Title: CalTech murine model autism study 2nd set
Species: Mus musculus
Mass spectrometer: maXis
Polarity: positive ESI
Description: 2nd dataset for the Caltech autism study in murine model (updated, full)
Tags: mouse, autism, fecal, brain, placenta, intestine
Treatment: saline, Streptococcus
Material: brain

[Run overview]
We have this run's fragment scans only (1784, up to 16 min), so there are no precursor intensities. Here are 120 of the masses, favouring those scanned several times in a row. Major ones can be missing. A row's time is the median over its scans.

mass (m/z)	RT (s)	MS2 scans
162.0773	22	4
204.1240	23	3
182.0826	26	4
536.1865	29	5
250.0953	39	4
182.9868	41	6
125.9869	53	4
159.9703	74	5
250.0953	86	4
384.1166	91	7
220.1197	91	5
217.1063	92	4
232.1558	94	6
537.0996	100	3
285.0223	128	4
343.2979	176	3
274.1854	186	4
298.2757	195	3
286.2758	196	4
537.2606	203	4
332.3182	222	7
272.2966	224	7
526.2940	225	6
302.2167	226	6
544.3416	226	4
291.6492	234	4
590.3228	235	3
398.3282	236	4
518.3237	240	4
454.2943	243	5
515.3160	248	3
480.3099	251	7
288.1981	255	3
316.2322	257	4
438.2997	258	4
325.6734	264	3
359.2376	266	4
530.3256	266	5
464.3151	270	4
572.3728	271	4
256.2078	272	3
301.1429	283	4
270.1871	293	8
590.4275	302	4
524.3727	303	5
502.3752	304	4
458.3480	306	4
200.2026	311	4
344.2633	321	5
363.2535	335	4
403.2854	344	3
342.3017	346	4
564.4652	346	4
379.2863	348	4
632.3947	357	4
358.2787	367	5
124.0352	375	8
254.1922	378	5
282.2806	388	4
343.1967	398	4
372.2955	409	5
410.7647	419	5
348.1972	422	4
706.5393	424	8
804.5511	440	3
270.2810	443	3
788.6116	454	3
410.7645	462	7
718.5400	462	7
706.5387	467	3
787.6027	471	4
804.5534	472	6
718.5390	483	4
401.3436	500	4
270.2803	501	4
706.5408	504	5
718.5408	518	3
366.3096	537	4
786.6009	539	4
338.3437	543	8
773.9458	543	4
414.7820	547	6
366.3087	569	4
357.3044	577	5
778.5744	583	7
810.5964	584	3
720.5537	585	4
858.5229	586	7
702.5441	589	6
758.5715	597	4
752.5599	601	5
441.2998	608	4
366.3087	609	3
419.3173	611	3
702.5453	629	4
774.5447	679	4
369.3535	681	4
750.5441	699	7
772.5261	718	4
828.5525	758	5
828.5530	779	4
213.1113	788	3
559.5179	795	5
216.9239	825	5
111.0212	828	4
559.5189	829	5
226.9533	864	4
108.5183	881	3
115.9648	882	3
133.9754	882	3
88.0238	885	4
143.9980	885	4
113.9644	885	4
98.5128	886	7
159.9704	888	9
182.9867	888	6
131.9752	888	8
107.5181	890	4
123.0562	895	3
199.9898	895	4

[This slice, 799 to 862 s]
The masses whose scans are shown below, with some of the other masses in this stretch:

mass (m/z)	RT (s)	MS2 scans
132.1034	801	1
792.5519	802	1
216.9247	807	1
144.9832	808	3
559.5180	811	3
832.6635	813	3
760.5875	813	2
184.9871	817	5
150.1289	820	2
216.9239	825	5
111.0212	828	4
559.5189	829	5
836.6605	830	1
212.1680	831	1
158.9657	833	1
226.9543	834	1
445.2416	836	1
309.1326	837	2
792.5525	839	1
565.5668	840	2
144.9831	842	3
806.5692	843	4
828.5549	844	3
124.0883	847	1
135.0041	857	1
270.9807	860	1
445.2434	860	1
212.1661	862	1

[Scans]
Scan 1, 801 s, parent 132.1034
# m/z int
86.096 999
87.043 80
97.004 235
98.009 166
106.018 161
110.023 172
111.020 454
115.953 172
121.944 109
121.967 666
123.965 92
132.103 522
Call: Ion formula probably C6H14NO2+. A better scan would help confirm this.

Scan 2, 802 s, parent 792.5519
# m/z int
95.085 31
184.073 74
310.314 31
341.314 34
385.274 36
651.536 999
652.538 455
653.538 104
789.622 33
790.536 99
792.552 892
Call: Composition C45H79NO8P+; not identified further.

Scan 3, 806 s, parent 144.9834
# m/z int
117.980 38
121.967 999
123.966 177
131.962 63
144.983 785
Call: Reads as inorganic or metal-containing ion. Confidence 0.80.

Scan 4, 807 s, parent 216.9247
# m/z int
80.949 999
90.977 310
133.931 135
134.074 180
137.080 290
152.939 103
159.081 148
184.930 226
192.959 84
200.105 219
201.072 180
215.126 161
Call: Reads as salt cluster ion (C2H2O4ClNa4+). A better scan would help confirm this. Confidence 0.95.

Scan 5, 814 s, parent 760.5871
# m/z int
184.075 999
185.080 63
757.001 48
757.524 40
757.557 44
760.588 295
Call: Likely formula C42H82NO8P ([M+H]+, ion C42H83NO8P+). Confidence 0.89. Likely class: Glycerophospholipids. A better scan would help confirm this.

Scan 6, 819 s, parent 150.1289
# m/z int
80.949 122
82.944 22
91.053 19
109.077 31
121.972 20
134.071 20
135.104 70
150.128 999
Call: Ion formula probably C10H16N+.

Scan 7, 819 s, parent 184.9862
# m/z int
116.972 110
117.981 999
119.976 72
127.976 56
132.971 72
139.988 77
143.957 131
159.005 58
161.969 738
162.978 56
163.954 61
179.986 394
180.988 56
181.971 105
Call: Reads as inorganic or metal-containing ion. Confidence 0.80.

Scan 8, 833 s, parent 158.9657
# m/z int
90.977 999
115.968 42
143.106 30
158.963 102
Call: Reads as salt cluster ion. A better scan would help confirm this. Confidence 0.89.

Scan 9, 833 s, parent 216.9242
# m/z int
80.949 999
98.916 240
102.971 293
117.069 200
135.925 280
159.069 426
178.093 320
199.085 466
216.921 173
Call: Ion formula probably C5H4Cl3O3+. A better scan would help confirm this.

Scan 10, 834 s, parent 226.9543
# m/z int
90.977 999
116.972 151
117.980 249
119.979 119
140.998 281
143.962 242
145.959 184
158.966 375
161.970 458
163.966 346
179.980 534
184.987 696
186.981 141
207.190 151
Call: Reads as salt cluster ion. A better scan would help confirm this. Confidence 0.63.

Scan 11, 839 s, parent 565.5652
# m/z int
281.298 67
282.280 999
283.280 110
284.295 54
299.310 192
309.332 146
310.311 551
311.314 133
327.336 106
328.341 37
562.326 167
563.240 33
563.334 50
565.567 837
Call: Tentatively N-[2-(hexadecanoylamino)ethyl]octadecanamide, CCCCCCCCCCCCCCCCCC(=O)NCCNC(=O)CCCCCCCCCCCCCCC or a related isomer (C36H72N2O2, [M+H]+). Confidence 0.52.
Fragment ions: 565.567 = precursor; 327.336 = C20H43N2O+; 310.311 = C20H40NO+; 299.310 = C18H39N2O+; 284.295 = C18H38NO+; 282.280 = C18H36NO+; 281.298 = C18H37N2+
Possible structures for C36H72N2O2 [M+H]+ (probability): N-[2-(hexadecanoylamino)ethyl]octadecanamide, CCCCCCCCCCCCCCCCCC(=O)NCCNC(=O)CCCCCCCCCCCCCCC, p=41%; not listed, p=59%

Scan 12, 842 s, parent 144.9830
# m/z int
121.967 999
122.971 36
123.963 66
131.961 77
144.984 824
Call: Reads as inorganic or metal-containing ion. Confidence 0.80.

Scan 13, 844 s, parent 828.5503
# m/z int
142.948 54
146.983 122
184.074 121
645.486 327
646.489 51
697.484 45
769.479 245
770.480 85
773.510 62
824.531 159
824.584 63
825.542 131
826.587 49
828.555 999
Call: Tentatively the lipid PC O-38:7;O (C46H80NO8P, [M+Na]+). Confidence 0.58.
Fragment ions: 828.555 = precursor; 769.479 = C43H71NaO8P+; 146.983 = C2H5NaO4P+

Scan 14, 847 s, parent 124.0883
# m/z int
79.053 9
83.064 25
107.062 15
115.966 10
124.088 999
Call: Ion formula probably C6H10N3+.

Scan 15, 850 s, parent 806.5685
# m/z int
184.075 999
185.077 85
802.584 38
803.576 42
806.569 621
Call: Probably PC 38:6, C46H80NO8P, as [M+H]+. Confidence 0.86.
Fragment ions: 806.569 = precursor; 184.075 = C5H15NO4P+

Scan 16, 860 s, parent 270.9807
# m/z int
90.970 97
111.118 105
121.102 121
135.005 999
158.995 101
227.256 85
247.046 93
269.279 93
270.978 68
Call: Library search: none. No confident formula.

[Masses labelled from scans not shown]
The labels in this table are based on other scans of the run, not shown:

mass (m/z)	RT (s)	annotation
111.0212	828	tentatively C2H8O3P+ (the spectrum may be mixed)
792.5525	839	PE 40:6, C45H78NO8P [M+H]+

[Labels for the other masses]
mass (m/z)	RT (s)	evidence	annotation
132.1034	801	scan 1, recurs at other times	tentatively C6H14NO2+ (perhaps background, or a peak's tail)
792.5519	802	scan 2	probably C45H79NO8P+
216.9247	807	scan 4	probably a salt cluster ion
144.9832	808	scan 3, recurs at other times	probably an inorganic or metal-containing ion (perhaps background, or a peak's tail)
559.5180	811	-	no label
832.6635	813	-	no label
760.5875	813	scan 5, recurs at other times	probably C42H82NO8P [M+H]+ (perhaps background, or a peak's tail)
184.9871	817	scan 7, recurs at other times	probably an inorganic or metal-containing ion (perhaps background, or a peak's tail)
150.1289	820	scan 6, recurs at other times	tentatively C10H16N+ (perhaps background, or a peak's tail)
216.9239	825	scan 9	tentatively C5H4Cl3O3+
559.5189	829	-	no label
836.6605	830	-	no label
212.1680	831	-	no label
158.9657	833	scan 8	probably a salt cluster ion
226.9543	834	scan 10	probably a salt cluster ion
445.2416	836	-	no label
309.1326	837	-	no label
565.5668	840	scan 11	tentatively N-[2-(hexadecanoylamino)ethyl]octadecanamide or an isomer, C36H72N2O2 [M+H]+, usually a lab contaminant
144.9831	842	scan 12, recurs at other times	probably an inorganic or metal-containing ion (perhaps background, or a peak's tail)
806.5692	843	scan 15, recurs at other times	likely PC 38:6, C46H80NO8P [M+H]+ (perhaps background, or a peak's tail)
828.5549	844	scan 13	tentatively PC O-38:7;O, C46H80NO8P [M+Na]+
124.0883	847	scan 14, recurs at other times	tentatively C6H10N3+ (perhaps background, or a peak's tail)
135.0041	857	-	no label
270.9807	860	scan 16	no label
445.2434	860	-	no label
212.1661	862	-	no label